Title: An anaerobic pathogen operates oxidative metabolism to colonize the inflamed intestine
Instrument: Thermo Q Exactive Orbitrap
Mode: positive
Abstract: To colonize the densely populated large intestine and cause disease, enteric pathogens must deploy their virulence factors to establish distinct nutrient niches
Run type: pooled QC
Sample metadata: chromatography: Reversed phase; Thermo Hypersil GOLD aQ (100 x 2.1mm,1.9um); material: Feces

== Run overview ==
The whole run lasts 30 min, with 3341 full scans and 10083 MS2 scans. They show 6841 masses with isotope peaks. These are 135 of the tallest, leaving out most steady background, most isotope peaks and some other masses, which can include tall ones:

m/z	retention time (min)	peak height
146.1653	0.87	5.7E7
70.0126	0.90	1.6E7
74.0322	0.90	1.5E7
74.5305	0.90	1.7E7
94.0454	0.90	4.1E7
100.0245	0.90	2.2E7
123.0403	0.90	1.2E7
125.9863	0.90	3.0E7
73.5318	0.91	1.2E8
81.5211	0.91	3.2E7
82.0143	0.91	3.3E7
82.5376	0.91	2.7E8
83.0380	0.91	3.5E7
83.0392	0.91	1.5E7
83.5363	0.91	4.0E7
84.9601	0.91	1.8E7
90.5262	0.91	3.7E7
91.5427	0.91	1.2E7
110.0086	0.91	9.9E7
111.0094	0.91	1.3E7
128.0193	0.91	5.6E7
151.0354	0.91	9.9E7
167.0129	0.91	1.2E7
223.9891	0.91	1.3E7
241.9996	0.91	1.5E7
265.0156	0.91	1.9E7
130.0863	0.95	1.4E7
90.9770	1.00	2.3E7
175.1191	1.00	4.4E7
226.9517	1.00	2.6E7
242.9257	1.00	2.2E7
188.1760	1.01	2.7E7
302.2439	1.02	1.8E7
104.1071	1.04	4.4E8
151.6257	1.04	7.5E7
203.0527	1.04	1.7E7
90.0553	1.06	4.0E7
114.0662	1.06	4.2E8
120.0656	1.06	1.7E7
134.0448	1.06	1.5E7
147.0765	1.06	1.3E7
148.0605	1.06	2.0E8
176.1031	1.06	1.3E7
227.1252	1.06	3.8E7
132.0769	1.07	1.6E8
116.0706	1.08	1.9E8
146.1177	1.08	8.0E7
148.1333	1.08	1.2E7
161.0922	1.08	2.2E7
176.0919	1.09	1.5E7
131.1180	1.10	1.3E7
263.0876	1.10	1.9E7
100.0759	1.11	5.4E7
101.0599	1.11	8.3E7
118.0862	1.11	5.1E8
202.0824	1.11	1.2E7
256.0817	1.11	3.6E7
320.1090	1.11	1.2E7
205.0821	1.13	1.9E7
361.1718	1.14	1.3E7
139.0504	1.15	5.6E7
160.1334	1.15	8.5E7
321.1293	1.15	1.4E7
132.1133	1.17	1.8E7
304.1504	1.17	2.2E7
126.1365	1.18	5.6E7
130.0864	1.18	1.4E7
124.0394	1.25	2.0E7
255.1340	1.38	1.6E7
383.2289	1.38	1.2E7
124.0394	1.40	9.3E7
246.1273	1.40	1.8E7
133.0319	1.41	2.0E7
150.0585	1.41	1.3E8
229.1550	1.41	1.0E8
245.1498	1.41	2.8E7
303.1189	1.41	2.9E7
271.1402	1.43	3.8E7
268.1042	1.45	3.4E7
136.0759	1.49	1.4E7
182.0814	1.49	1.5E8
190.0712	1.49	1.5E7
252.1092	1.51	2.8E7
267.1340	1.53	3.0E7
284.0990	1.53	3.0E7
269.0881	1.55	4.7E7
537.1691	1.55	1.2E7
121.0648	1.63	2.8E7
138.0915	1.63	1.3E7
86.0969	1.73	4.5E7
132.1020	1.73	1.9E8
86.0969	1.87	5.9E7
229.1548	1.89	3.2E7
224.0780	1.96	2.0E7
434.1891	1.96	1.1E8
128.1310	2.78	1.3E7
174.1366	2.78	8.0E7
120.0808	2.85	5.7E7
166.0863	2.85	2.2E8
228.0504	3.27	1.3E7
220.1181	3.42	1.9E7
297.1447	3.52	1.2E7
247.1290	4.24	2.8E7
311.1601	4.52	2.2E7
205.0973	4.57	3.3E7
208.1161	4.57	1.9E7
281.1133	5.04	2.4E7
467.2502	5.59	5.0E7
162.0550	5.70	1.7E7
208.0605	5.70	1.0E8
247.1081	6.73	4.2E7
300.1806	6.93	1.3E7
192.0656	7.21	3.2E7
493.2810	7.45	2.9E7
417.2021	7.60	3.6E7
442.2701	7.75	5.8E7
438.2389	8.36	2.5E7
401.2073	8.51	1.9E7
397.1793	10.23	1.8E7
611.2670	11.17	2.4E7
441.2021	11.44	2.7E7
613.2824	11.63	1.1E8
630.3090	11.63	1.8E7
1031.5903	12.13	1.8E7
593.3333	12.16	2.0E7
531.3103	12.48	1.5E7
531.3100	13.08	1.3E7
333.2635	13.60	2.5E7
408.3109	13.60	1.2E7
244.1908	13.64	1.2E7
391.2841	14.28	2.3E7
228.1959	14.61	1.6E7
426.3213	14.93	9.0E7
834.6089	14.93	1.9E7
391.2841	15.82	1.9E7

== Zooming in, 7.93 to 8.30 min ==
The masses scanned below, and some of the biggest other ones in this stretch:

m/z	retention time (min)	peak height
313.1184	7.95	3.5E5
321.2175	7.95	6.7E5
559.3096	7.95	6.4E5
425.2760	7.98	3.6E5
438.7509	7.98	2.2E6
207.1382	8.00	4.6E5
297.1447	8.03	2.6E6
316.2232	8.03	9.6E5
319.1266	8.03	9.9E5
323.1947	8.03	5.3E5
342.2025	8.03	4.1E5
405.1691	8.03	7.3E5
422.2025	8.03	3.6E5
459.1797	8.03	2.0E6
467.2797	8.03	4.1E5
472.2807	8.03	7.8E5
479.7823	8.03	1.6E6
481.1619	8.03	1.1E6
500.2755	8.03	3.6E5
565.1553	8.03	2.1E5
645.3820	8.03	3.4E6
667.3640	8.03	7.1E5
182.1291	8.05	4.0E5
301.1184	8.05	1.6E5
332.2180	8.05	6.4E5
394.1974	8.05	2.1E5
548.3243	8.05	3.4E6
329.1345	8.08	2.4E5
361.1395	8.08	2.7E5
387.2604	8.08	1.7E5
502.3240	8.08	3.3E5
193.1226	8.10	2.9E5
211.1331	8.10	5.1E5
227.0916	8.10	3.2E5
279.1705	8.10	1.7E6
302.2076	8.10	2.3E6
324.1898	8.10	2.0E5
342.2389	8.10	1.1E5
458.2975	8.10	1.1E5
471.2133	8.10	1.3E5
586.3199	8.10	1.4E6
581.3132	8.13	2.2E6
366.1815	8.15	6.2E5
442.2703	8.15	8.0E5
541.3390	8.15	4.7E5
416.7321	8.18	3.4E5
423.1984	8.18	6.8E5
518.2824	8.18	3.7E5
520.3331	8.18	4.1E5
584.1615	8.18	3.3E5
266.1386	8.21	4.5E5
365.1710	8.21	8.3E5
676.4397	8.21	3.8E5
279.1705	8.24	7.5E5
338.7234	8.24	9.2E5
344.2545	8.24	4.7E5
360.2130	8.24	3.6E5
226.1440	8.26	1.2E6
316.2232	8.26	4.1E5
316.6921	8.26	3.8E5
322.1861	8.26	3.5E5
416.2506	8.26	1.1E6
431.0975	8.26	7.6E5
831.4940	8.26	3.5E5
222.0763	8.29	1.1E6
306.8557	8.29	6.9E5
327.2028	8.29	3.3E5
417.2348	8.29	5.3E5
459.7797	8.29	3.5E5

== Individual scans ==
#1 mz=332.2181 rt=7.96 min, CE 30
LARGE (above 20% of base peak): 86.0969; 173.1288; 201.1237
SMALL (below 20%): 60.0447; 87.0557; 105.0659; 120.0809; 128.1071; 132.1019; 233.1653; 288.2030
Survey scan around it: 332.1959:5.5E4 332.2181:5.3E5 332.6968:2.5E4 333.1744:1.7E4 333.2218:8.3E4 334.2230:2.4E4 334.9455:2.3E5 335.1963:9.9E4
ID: C15H30N3O5+; most likely C15H29N3O5 as [M+H]+. No structure assigned.
Candidates for C15H29N3O5 [M+H]+, with the chance of each:
  Ser-Ile-Ile, CCC(C)C(NC(=O)C(NC(=O)C(N)CO)C(C)CC)C(=O)O (16%)
  Ser-Ile-Leu, CCC(C)C(NC(=O)C(N)CO)C(=O)NC(CC(C)C)C(=O)O (10%)
  Ser-Leu-Leu, CC(C)CC(NC(=O)C(CC(C)C)NC(=O)C(N)CO)C(=O)O (4%)
  Ser-Leu-Ile, CCC(C)C(NC(=O)C(CC(C)C)NC(=O)C(N)CO)C(=O)O (4%)
  none of these (66%)
Peak assignments:
  201.1237 = C9H17N2O3+
  173.1288 = C8H17N2O2+
  132.1019 = C6H14NO2+
  128.1071 = C7H14NO+
  120.0809 = C8H10N+
  87.0557 = C3H7N2O+
  86.0969 = C5H12N+
  60.0447 = C2H6NO+

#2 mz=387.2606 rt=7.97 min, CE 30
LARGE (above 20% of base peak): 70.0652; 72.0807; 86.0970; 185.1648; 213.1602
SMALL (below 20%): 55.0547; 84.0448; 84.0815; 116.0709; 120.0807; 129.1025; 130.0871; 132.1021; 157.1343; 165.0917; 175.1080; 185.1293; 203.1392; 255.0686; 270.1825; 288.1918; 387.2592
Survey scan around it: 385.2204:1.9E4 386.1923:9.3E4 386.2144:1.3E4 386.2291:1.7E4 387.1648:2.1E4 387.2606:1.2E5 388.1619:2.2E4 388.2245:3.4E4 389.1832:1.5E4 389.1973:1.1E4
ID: C18H35N4O5+; most likely C18H34N4O5 as [M+H]+. No structure assigned.
Peak assignments:
  387.2592 = C18H35N4O5+ precursor
  288.1918 = C13H26N3O4+
  213.1602 = C11H21N2O2+
  203.1392 = C9H19N2O3+
  185.1648 = C10H21N2O+
  185.1293 = C9H17N2O2+
  175.1080 = C7H15N2O3+
  165.0917 = C10H13O2+
  157.1343 = C8H17N2O+
  132.1021 = C6H14NO2+
  130.0871 = C6H12NO2+
  129.1025 = C6H13N2O+
  120.0807 = C8H10N+
  116.0709 = C5H10NO2+
  86.0970 = C5H12N+
  84.0815 = C5H10N+
  84.0448 = C4H6NO+
  72.0807 = C4H10N+
  70.0652 = C4H8N+
  55.0547 = C4H7+

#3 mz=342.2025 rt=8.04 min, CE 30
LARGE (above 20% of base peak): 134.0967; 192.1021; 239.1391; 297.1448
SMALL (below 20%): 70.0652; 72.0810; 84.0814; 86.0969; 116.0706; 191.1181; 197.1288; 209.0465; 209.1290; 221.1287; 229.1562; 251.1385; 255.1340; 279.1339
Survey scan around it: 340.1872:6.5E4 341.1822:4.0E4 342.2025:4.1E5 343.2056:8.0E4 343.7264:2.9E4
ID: Best ion formula, uncertain: C16H28N3O5+. This ion alone may not settle the call.
Peak assignments:
  297.1448 = C14H21N2O5+
  279.1339 = C14H19N2O4+
  255.1340 = C12H19N2O4+
  251.1385 = C13H19N2O3+
  239.1391 = C12H19N2O3+
  209.1290 = C11H17N2O2+
  197.1288 = C10H17N2O2+
  192.1021 = C11H14NO2+
  134.0967 = C9H12N+
  86.0969 = C5H12N+
  70.0652 = C4H8N+

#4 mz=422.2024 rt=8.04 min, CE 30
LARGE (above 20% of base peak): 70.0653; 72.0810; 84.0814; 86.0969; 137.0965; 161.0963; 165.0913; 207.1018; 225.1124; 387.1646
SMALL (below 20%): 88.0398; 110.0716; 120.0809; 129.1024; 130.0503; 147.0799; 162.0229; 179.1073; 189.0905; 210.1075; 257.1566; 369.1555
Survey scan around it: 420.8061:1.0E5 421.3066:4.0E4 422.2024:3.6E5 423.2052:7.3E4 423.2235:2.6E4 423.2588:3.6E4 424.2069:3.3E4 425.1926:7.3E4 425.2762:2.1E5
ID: Composition C18H32NO10+; not identified further.
Peak assignments:
  387.1646 = C18H27O9+
  369.1555 = C18H25O8+
  225.1124 = C12H17O4+
  207.1018 = C12H15O3+
  189.0905 = C12H13O2+
  179.1073 = C11H15O2+
  165.0913 = C10H13O2+
  161.0963 = C11H13O+
  147.0799 = C10H11O+
  137.0965 = C9H13O+

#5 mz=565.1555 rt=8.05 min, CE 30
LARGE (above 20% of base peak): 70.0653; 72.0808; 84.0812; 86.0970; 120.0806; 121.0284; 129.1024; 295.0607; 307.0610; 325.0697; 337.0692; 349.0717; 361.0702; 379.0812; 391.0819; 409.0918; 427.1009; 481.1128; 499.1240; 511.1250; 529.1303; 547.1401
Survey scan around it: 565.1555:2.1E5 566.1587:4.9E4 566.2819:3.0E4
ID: Losses from the precursor: 3 H2O to 511.1250. Small ions: 129.1024 C6H13N2O+, 120.0806 C8H10N+, 86.0970 C5H12N+, 84.0812 C5H10N+, 72.0808 C4H10N+, 70.0653 C4H8N+.

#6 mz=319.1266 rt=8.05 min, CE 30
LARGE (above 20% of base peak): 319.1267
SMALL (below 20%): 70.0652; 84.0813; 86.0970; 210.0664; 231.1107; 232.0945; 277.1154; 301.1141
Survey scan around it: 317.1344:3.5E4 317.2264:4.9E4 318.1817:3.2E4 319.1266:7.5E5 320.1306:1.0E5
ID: C14H20N2NaO5+; most likely C14H20N2O5 as [M+Na]+. No structure assigned. Class: Carboxylic acids and derivatives.
Peak assignments:
  319.1267 = C14H20N2NaO5+ precursor
  277.1154 = C12H18N2NaO4+
  232.0945 = C11H15NNaO3+
  231.1107 = C11H16N2NaO2+
  86.0970 = C5H12N+
  84.0813 = C5H10N+
  70.0652 = C4H8N+

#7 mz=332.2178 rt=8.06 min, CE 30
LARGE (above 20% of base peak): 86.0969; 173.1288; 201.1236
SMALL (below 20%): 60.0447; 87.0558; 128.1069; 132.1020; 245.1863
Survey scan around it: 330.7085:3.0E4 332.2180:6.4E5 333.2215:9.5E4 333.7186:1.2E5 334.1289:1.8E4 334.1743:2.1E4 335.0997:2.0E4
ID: C15H30N3O5+; most likely C15H29N3O5 as [M+H]+. No structure assigned.
Candidates for C15H29N3O5 [M+H]+, with the chance of each:
  Ser-Ile-Ile, CCC(C)C(NC(=O)C(NC(=O)C(N)CO)C(C)CC)C(=O)O (16%)
  Ser-Ile-Leu, CCC(C)C(NC(=O)C(N)CO)C(=O)NC(CC(C)C)C(=O)O (10%)
  Ser-Leu-Leu, CC(C)CC(NC(=O)C(CC(C)C)NC(=O)C(N)CO)C(=O)O (4%)
  Ser-Leu-Ile, CCC(C)C(NC(=O)C(CC(C)C)NC(=O)C(N)CO)C(=O)O (4%)
  none of these (66%)
Peak assignments:
  201.1236 = C9H17N2O3+
  173.1288 = C8H17N2O2+
  132.1020 = C6H14NO2+
  87.0558 = C3H7N2O+
  86.0969 = C5H12N+
  60.0447 = C2H6NO+

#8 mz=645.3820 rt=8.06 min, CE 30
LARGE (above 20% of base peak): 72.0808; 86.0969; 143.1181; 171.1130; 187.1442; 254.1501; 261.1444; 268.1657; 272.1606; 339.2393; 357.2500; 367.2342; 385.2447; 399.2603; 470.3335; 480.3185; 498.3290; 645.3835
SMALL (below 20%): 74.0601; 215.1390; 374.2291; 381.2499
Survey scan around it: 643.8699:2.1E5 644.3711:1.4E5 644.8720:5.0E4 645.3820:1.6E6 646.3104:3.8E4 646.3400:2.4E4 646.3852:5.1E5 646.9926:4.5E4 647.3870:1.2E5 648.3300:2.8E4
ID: C29H53N6O10+; most likely C29H52N6O10 as [M+H]+. No structure assigned.
Peak assignments:
  645.3835 = C29H53N6O10+ precursor
  374.2291 = C17H32N3O6+
  357.2500 = C17H33N4O4+
  339.2393 = C17H31N4O3+
  272.1606 = C12H22N3O4+
  268.1657 = C13H22N3O3+
  261.1444 = C11H21N2O5+
  254.1501 = C12H20N3O3+
  215.1390 = C10H19N2O3+
  187.1442 = C9H19N2O2+
  171.1130 = C8H15N2O2+
  143.1181 = C7H15N2O+
  86.0969 = C5H12N+
  74.0601 = C3H8NO+
  72.0808 = C4H10N+

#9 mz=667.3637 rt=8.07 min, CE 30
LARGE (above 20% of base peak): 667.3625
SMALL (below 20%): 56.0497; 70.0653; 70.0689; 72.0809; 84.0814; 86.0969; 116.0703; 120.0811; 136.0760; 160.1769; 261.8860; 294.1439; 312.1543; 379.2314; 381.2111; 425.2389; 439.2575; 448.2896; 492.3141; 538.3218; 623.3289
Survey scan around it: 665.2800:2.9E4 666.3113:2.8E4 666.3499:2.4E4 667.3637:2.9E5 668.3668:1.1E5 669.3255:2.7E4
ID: Appears at about the same time as scan 8, and the two masses fit one molecule, C29H52N6O10, as [M+H]+ there and [M+Na]+ here. So this ion is probably C29H52N6NaO10+.
Peak assignments:
  667.3625 = C29H52N6NaO10+ precursor
  623.3289 = C28H48N4NaO10+
  538.3218 = C24H45N5NaO7+
  492.3141 = C22H47NNaO9+
  439.2575 = C24H36N2NaO4+
  136.0760 = C8H10NO+
  120.0811 = C8H10N+
  116.0703 = C5H10NO2+
  86.0969 = C5H12N+
  84.0814 = C5H10N+
  72.0809 = C4H10N+
  70.0653 = C4H8N+
  56.0497 = C3H6N+

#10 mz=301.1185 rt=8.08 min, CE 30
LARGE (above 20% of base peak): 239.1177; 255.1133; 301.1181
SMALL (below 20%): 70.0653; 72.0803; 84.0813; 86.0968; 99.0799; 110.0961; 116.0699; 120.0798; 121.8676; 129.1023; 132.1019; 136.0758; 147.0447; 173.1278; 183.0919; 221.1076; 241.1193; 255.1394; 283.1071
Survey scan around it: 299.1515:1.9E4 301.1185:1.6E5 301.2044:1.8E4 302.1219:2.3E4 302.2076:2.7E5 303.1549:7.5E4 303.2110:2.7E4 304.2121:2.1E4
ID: Composition C16H17N2O4+; not identified further.
Peak assignments:
  301.1181 = C16H17N2O4+ precursor
  283.1071 = C16H15N2O3+
  255.1133 = C15H15N2O2+
  239.1177 = C15H15N2O+
  221.1076 = C15H13N2+
  183.0919 = C12H11N2+
  147.0447 = C9H7O2+
  136.0758 = C8H10NO+
  116.0699 = C5H10NO2+
  110.0961 = C7H12N+
  84.0813 = C5H10N+
  70.0653 = C4H8N+

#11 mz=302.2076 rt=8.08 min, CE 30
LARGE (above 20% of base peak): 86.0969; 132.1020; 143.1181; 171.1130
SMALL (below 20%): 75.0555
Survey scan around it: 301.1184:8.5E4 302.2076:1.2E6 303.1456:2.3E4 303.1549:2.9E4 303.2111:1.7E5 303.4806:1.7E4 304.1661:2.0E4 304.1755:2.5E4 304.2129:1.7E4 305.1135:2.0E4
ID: C14H28N3O4+; most likely C14H27N3O4 as [M+H]+. No structure assigned.
Candidates for C14H27N3O4 [M+H]+, with the chance of each:
  Gly-Ile-Ile, CCC(C)C(NC(=O)C(NC(=O)CN)C(C)CC)C(=O)O (17%)
  Gly-Leu-Ile, CCC(C)C(NC(=O)C(CC(C)C)NC(=O)CN)C(=O)O (5%)
  Gly-Ile-Leu, CCC(C)C(NC(=O)CN)C(=O)NC(CC(C)C)C(=O)O (4%)
  none of these (74%)
Peak assignments:
  171.1130 = C8H15N2O2+
  143.1181 = C7H15N2O+
  132.1020 = C6H14NO2+
  86.0969 = C5H12N+
  75.0555 = C2H7N2O+

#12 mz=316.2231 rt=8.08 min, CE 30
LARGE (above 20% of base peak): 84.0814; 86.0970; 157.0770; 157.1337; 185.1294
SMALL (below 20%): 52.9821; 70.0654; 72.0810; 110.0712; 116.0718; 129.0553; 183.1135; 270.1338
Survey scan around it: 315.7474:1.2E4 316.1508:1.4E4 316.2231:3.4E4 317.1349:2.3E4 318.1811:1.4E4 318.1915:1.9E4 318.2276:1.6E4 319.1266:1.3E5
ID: C15H30N3O4+; most likely C15H29N3O4 as [M+H]+. No structure assigned. This scan alone may not settle the call.
Peak assignments:
  185.1294 = C9H17N2O2+
  183.1135 = C9H15N2O2+
  157.1337 = C8H17N2O+
  157.0770 = C10H9N2+
  129.0553 = C6H9O3+
  110.0712 = C5H8N3+
  86.0970 = C5H12N+
  84.0814 = C5H10N+
  72.0810 = C4H10N+
  70.0654 = C4H8N+

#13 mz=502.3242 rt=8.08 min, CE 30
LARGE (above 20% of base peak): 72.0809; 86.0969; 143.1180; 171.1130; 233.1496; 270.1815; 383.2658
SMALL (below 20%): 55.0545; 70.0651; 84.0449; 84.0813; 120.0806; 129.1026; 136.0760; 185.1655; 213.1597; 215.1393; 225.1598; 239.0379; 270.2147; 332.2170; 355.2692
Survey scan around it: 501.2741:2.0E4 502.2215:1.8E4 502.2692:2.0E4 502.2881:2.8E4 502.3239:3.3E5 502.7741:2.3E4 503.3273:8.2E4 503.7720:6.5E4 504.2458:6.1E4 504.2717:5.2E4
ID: C23H44N5O7+; most likely C23H43N5O7 as [M+H]+. No structure assigned. Class: Carboxylic acids and derivatives.
Peak assignments:
  383.2658 = C19H35N4O4+
  270.1815 = C13H24N3O3+
  233.1496 = C10H21N2O4+
  225.1598 = C12H21N2O2+
  215.1393 = C10H19N2O3+
  213.1597 = C11H21N2O2+
  185.1655 = C10H21N2O+
  171.1130 = C8H15N2O2+
  143.1180 = C7H15N2O+
  136.0760 = C8H10NO+
  129.1026 = C6H13N2O+
  120.0806 = C8H10N+
  86.0969 = C5H12N+
  84.0813 = C5H10N+
  84.0449 = C4H6NO+
  72.0809 = C4H10N+
  70.0651 = C4H8N+
  55.0545 = C4H7+

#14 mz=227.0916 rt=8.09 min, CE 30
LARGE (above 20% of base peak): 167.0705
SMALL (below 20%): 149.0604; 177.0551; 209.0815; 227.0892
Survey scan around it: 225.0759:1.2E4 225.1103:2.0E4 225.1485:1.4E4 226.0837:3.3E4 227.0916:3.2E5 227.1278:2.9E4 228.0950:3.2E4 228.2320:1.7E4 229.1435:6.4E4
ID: C11H15O5+; most likely C11H14O5 as [M+H]+. No structure assigned.
Peak assignments:
  227.0892 = C11H15O5+ precursor
  209.0815 = C11H13O4+
  177.0551 = C10H9O3+
  167.0705 = C9H11O3+

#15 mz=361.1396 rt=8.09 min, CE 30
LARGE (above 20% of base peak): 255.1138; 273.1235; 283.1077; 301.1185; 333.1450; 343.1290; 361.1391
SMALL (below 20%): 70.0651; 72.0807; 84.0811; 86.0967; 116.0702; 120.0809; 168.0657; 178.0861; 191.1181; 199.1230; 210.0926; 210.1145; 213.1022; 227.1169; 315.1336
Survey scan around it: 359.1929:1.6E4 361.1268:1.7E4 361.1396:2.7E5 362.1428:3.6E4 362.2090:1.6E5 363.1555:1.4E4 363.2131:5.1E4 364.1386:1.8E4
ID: C18H21N2O6+; most likely C18H20N2O6 as [M+H]+. No structure assigned.
Candidates for C18H20N2O6 [M+H]+, with the chance of each:
  CC1=C(CCC(=O)O)C(=Cc2[nH]c(C=O)c(C)c2CCC(=O)O)NC1=O (in silico) (9%)
  Cc1c(-c2[nH]c(C=O)c(CCC(=O)O)c2C)[nH]c(C=O)c1CCC(=O)O (in silico) (3%)
  Cc1c(C=O)[nH]c(-c2[nH]c(C=O)c(C)c2CCC(=O)O)c1CCC(=O)O (in silico) (3%)
  none of these (85%)
Peak assignments:
  361.1391 = C18H21N2O6+ precursor
  343.1290 = C18H19N2O5+
  333.1450 = C17H21N2O5+
  315.1336 = C17H19N2O4+
  301.1185 = C16H17N2O4+
  283.1077 = C16H15N2O3+
  273.1235 = C15H17N2O3+
  255.1138 = C15H15N2O2+
  213.1022 = C13H13N2O+
  199.1230 = C13H15N2+
  191.1181 = C11H15N2O+
  178.0861 = C10H12NO2+
  168.0657 = C8H10NO3+
  120.0809 = C8H10N+
  116.0702 = C5H10NO2+
  86.0967 = C5H12N+
  84.0811 = C5H10N+
  72.0807 = C4H10N+
  70.0651 = C4H8N+

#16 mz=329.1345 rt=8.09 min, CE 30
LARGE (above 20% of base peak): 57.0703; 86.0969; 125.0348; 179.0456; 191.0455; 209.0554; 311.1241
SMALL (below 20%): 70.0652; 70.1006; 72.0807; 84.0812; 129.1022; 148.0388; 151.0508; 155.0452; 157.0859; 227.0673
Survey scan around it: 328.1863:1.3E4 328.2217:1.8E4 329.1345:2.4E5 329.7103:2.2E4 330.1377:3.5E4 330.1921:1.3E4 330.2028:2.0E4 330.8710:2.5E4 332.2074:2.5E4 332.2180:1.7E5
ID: C14H21N2O7+; most likely C14H20N2O7 as [M+H]+. No structure assigned.
Peak assignments:
  311.1241 = C14H19N2O6+
  227.0673 = C9H11N2O5+
  209.0554 = C9H9N2O4+
  179.0456 = C8H7N2O3+
  157.0859 = C8H13O3+
  155.0452 = C6H7N2O3+
  151.0508 = C7H7N2O2+
  148.0388 = C8H6NO2+
  129.1022 = C6H13N2O+
  125.0348 = C5H5N2O2+
  86.0969 = C5H12N+
  84.0812 = C5H10N+
  72.0807 = C4H10N+
  70.0652 = C4H8N+
  57.0703 = C4H9+

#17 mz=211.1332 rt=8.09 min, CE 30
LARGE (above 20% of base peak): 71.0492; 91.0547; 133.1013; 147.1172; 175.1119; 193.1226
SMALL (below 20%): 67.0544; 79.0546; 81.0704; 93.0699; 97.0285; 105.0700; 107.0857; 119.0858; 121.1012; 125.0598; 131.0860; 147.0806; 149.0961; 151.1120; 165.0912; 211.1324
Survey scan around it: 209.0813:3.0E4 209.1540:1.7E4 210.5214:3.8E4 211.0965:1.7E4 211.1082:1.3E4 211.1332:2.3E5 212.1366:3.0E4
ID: Composition C12H19O3+; not identified further.
Peak assignments:
  211.1324 = C12H19O3+ precursor
  193.1226 = C12H17O2+
  175.1119 = C12H15O+
  165.0912 = C10H13O2+
  151.1120 = C10H15O+
  149.0961 = C10H13O+
  147.1172 = C11H15+
  147.0806 = C10H11O+
  133.1013 = C10H13+
  131.0860 = C10H11+
  125.0598 = C7H9O2+
  121.1012 = C9H13+
  119.0858 = C9H11+
  107.0857 = C8H11+
  105.0700 = C8H9+
  97.0285 = C5H5O2+
  93.0699 = C7H9+
  91.0547 = C7H7+
  81.0704 = C6H9+
  79.0546 = C6H7+
  71.0492 = C4H7O+
  67.0544 = C5H7+

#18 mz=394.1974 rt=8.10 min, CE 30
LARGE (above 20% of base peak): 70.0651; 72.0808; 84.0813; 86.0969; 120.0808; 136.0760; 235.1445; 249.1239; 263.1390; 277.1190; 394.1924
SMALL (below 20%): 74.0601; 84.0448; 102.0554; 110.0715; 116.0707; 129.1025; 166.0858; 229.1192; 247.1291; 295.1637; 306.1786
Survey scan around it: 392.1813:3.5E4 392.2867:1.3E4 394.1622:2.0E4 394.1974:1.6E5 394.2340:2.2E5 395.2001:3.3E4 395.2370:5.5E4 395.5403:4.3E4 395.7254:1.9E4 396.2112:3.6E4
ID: C19H28N3O6+; most likely C19H27N3O6 as [M+H]+. No structure assigned. The spectrum may be mixed.
Candidates for C19H27N3O6 [M+H]+, with the chance of each:
  Phe-Glu-Val, CC(C)C(NC(=O)C(CCC(=O)O)NC(=O)C(N)Cc1ccccc1)C(=O)O (16%)
  none of these (84%)
Peak assignments:
  277.1190 = C14H17N2O4+
  263.1390 = C14H19N2O3+
  249.1239 = C13H17N2O3+
  247.1291 = C10H19N2O5+
  235.1445 = C13H19N2O2+
  229.1192 = C10H17N2O4+
  166.0858 = C9H12NO2+
  136.0760 = C8H10NO+
  129.1025 = C6H13N2O+
  120.0808 = C8H10N+
  116.0707 = C5H10NO2+
  110.0715 = C5H8N3+
  102.0554 = C4H8NO2+
  86.0969 = C5H12N+
  84.0813 = C5H10N+
  84.0448 = C4H6NO+
  74.0601 = C3H8NO+
  72.0808 = C4H10N+
  70.0651 = C4H8N+

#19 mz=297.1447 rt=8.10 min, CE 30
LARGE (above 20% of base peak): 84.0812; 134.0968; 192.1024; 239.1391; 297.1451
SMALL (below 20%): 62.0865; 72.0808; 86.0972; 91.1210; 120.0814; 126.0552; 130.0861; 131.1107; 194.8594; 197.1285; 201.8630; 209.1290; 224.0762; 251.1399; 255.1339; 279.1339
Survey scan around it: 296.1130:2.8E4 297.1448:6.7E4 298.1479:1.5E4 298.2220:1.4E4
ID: Elutes with scan 6, and the two masses fit one molecule, C14H20N2O5, as [M+Na]+ there and [M+H]+ here. That would make the ion C14H21N2O5+.
Peak assignments:
  297.1451 = C14H21N2O5+ precursor
  279.1339 = C14H19N2O4+
  255.1339 = C12H19N2O4+
  251.1399 = C13H19N2O3+
  239.1391 = C12H19N2O3+
  209.1290 = C11H17N2O2+
  197.1285 = C10H17N2O2+
  192.1024 = C11H14NO2+
  134.0968 = C9H12N+
  130.0861 = C6H12NO2+
  126.0552 = C6H8NO2+
  120.0814 = C8H10N+
  86.0972 = C5H12N+
  84.0812 = C5H10N+
  72.0808 = C4H10N+

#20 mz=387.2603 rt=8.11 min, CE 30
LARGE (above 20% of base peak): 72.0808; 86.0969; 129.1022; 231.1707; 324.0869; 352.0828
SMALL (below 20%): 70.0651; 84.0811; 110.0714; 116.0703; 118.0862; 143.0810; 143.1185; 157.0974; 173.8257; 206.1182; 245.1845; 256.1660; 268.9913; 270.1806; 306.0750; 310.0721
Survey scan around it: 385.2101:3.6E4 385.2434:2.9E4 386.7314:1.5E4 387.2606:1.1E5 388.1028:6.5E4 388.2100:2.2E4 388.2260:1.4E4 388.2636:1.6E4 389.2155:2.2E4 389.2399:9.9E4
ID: C18H35N4O5+; most likely C18H34N4O5 as [M+H]+. No structure assigned.
Peak assignments:
  270.1806 = C13H24N3O3+
  256.1660 = C12H22N3O3+
  231.1707 = C11H23N2O3+
  206.1182 = C12H16NO2+
  157.0974 = C7H13N2O2+
  143.0810 = C6H11N2O2+
  129.1022 = C6H13N2O+
  118.0862 = C5H12NO2+
  110.0714 = C5H8N3+
  86.0969 = C5H12N+
  84.0811 = C5H10N+
  72.0808 = C4H10N+
  70.0651 = C4H8N+

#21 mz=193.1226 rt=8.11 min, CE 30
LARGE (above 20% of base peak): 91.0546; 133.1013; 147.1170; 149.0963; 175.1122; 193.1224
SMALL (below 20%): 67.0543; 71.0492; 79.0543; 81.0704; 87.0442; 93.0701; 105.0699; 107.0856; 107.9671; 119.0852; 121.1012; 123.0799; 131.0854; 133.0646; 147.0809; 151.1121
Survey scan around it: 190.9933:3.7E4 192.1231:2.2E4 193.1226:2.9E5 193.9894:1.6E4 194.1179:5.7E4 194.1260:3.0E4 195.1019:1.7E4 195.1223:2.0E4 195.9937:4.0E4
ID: Composition C12H17O2+; not identified further.
Peak assignments:
  193.1224 = C12H17O2+ precursor
  175.1122 = C12H15O+
  149.0963 = C10H13O+
  147.1170 = C11H15+
  133.1013 = C10H13+
  133.0646 = C9H9O+
  131.0854 = C10H11+
  123.0799 = C8H11O+
  119.0852 = C9H11+
  107.0856 = C8H11+
  105.0699 = C8H9+
  93.0701 = C7H9+
  91.0546 = C7H7+
  81.0704 = C6H9+
  79.0543 = C6H7+
  67.0543 = C5H7+

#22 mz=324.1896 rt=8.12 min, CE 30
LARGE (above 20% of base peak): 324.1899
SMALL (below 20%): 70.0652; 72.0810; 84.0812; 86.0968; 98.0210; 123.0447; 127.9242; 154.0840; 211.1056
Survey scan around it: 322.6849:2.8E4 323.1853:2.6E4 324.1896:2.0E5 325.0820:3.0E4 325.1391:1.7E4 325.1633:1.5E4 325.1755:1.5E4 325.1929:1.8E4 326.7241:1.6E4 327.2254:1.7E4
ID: Elutes with scan 11, and the two masses fit one molecule, C14H27N3O4, as [M+H]+ there and [M+Na]+ here. That would make the ion C14H27N3NaO4+.
Peak assignments:
  324.1899 = C14H27N3NaO4+ precursor
  211.1056 = C8H16N2NaO3+
  154.0840 = C6H13NNaO2+
  123.0447 = C7H7O2+
  98.0210 = C2H5NNaO2+
  86.0968 = C5H12N+
  84.0812 = C5H10N+
  72.0810 = C4H10N+
  70.0652 = C4H8N+

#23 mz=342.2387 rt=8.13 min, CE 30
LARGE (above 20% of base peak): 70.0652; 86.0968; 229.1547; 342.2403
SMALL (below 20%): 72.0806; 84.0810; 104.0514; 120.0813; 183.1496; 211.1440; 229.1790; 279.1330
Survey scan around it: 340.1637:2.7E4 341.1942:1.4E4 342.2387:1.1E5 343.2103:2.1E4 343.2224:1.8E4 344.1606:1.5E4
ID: C17H31N3O4, seen as [M+H]+. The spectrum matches diprotin A, CCC(C)C(N)C(=O)N1CCCC1C(=O)NC(C(=O)O)C(C)CC (MSI level 2). Isomers are not excluded.
Peak assignments:
  342.2403 = C17H32N3O4+ precursor
  229.1547 = C11H21N2O3+
  211.1440 = C11H19N2O2+
  183.1496 = C10H19N2O+
  86.0968 = C5H12N+
  70.0652 = C4H8N+

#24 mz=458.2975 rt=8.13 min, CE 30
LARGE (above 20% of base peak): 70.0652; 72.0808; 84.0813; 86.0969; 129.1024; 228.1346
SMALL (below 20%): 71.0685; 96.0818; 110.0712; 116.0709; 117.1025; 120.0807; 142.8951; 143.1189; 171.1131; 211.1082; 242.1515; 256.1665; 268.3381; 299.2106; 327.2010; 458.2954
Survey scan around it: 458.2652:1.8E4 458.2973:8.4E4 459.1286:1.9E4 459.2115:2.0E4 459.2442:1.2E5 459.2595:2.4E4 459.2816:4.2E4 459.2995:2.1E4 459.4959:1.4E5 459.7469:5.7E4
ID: C21H40N5O6+; most likely C21H39N5O6 as [M+H]+. No structure assigned.
Peak assignments:
  458.2954 = C21H40N5O6+ precursor
  256.1665 = C12H22N3O3+
  228.1346 = C10H18N3O3+
  211.1082 = C10H15N2O3+
  171.1131 = C8H15N2O2+
  143.1189 = C7H15N2O+
  129.1024 = C6H13N2O+
  120.0807 = C8H10N+
  117.1025 = C5H13N2O+
  116.0709 = C5H10NO2+
  110.0712 = C5H8N3+
  96.0818 = C6H10N+
  86.0969 = C5H12N+
  84.0813 = C5H10N+
  72.0808 = C4H10N+
  70.0652 = C4H8N+

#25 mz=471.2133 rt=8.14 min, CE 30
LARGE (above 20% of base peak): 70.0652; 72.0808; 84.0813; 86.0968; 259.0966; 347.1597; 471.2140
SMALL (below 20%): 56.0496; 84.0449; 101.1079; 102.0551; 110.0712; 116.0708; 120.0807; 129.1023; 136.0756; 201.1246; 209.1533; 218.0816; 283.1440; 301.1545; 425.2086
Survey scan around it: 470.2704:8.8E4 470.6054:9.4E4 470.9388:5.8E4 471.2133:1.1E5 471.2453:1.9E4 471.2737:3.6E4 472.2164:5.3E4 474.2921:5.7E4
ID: Tentative formulas, best first: C25H31N2O7+ 0.76. If right, neutral C25H30N2O7, [M+H]+. Assuming C25H31N2O7+: assigned product ions: 425.2086 C24H29N2O5+, 347.1597 C18H23N2O5+, 301.1545 C17H21N2O3+, 283.1440 C17H19N2O2+, 259.0966 C15H15O4+, 218.0816 C12H12NO3+, 209.1533 C13H21O2+, 136.0756 C8H10NO+, 129.1023 C6H13N2O+, 120.0807 C8H10N+, 116.0708 C5H10NO2+, 102.0551 C4H8NO2+, 101.1079 C5H13N2+, 86.0968 C5H12N+, 84.0813 C5H10N+, 84.0449 C4H6NO+, 72.0808 C4H10N+, 70.0652 C4H8N+, 56.0496 C3H6N+. The spectrum may be mixed.

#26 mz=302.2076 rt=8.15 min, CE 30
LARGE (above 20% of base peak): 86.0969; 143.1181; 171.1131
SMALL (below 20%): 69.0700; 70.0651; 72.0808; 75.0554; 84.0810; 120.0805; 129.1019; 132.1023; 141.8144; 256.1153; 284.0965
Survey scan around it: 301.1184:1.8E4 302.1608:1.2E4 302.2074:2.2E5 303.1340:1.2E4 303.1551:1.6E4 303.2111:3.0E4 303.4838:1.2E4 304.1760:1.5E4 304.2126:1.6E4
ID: C14H28N3O4+; most likely C14H27N3O4 as [M+H]+. No structure assigned.
Candidates for C14H27N3O4 [M+H]+, with the chance of each:
  Gly-Ile-Ile, CCC(C)C(NC(=O)C(NC(=O)CN)C(C)CC)C(=O)O (17%)
  Gly-Leu-Ile, CCC(C)C(NC(=O)C(CC(C)C)NC(=O)CN)C(=O)O (5%)
  Gly-Ile-Leu, CCC(C)C(NC(=O)CN)C(=O)NC(CC(C)C)C(=O)O (4%)
  none of these (74%)
Peak assignments:
  171.1131 = C8H15N2O2+
  143.1181 = C7H15N2O+
  132.1023 = C6H14NO2+
  86.0969 = C5H12N+
  75.0554 = C2H7N2O+
  70.0651 = C4H8N+

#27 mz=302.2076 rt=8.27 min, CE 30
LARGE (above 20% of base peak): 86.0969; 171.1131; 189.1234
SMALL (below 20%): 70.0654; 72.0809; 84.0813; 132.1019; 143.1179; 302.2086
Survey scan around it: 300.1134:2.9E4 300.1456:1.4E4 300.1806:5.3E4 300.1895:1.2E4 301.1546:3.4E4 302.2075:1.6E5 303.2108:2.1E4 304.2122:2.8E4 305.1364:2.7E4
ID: C14H28N3O4+; most likely C14H27N3O4 as [M+H]+. No structure assigned.
Peak assignments:
  302.2086 = C14H28N3O4+ precursor
  189.1234 = C8H17N2O3+
  171.1131 = C8H15N2O2+
  143.1179 = C7H15N2O+
  132.1019 = C6H14NO2+
  86.0969 = C5H12N+
  72.0809 = C4H10N+
  70.0654 = C4H8N+

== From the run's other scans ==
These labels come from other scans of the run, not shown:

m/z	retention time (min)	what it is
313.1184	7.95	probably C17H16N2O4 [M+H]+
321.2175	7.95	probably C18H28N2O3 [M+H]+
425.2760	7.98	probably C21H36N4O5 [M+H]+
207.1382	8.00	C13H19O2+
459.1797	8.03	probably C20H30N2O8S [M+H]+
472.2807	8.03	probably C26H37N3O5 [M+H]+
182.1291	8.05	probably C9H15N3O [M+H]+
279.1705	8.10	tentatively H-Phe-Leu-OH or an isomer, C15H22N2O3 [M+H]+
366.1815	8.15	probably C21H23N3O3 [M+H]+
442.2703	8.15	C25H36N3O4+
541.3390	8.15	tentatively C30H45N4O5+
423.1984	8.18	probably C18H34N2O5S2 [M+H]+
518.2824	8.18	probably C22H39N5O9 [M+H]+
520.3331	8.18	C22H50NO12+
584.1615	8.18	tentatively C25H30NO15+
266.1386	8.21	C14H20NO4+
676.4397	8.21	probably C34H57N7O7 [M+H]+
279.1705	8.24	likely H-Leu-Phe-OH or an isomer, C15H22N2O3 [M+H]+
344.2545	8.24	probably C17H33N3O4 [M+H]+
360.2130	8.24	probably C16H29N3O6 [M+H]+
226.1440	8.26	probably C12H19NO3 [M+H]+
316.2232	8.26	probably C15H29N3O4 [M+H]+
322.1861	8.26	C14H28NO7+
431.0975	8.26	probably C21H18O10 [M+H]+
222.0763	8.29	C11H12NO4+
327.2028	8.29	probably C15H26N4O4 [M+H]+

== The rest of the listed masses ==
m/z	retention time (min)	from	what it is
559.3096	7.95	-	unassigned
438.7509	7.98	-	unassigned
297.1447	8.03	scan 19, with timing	probably [M+H]+ of the molecule that gives 319.1266 (C14H20N2O5)
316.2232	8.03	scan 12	probably C15H29N3O4 [M+H]+
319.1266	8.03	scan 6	probably C14H20N2O5 [M+Na]+
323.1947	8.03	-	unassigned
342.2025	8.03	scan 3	tentatively C16H28N3O5+
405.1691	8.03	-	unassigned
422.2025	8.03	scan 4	C18H32NO10+
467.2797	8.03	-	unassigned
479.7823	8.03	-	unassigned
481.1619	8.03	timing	probably [M+Na]+ of the molecule that gives 459.1797 (C20H30N2O8S)
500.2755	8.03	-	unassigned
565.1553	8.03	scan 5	unassigned
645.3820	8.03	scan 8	probably C29H52N6O10 [M+H]+
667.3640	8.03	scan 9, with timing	probably [M+Na]+ of the molecule that gives 645.3820 (C29H52N6O10)
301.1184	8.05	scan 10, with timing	C16H17N2O4+, probably an in-source fragment of the molecule that gives 361.1395 (C18H20N2O6)
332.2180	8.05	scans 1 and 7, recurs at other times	probably C15H29N3O5 [M+H]+ (perhaps background, or a peak's tail)
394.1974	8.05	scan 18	probably C19H27N3O6 [M+H]+ (the spectrum may be mixed)
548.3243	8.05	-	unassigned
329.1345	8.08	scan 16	probably C14H20N2O7 [M+H]+
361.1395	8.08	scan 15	probably C18H20N2O6 [M+H]+
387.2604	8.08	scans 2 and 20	probably C18H34N4O5 [M+H]+
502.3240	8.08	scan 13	probably C23H43N5O7 [M+H]+
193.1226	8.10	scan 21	C12H17O2+
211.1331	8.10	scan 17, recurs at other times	C12H19O3+ (perhaps background, or a peak's tail)
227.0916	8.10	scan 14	probably C11H14O5 [M+H]+
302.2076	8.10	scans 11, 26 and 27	probably C14H27N3O4 [M+H]+
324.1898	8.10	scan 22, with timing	probably [M+Na]+ of the molecule that gives 302.2076 (C14H27N3O4)
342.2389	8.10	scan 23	putatively diprotin A or an isomer, C17H31N3O4 [M+H]+
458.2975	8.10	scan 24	probably C21H39N5O6 [M+H]+
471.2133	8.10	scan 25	unassigned
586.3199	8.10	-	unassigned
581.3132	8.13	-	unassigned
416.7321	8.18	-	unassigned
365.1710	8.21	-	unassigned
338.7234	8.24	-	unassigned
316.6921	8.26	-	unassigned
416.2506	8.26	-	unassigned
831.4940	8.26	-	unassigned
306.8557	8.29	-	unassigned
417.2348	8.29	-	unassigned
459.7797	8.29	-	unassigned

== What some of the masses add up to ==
- At 8.03 min, 2 masses probably come from one molecule, C29H52N6O10: 645.3820 [M+H]+ and 667.3640 [M+Na]+.
- At 8.03 min, 2 masses probably come from one molecule, C14H20N2O5: 319.1266 [M+Na]+ and 297.1447 [M+H]+.
- At 8.03 min, 2 masses probably come from one molecule, C20H30N2O8S: 459.1797 [M+H]+ and 481.1619 [M+Na]+.
- At 8.08 min, 2 masses probably come from one molecule, C18H20N2O6: 361.1395 [M+H]+ and 301.1184 fragment.
- At 8.10 min, 2 masses probably come from one molecule, C14H27N3O4: 302.2076 [M+H]+ and 324.1898 [M+Na]+.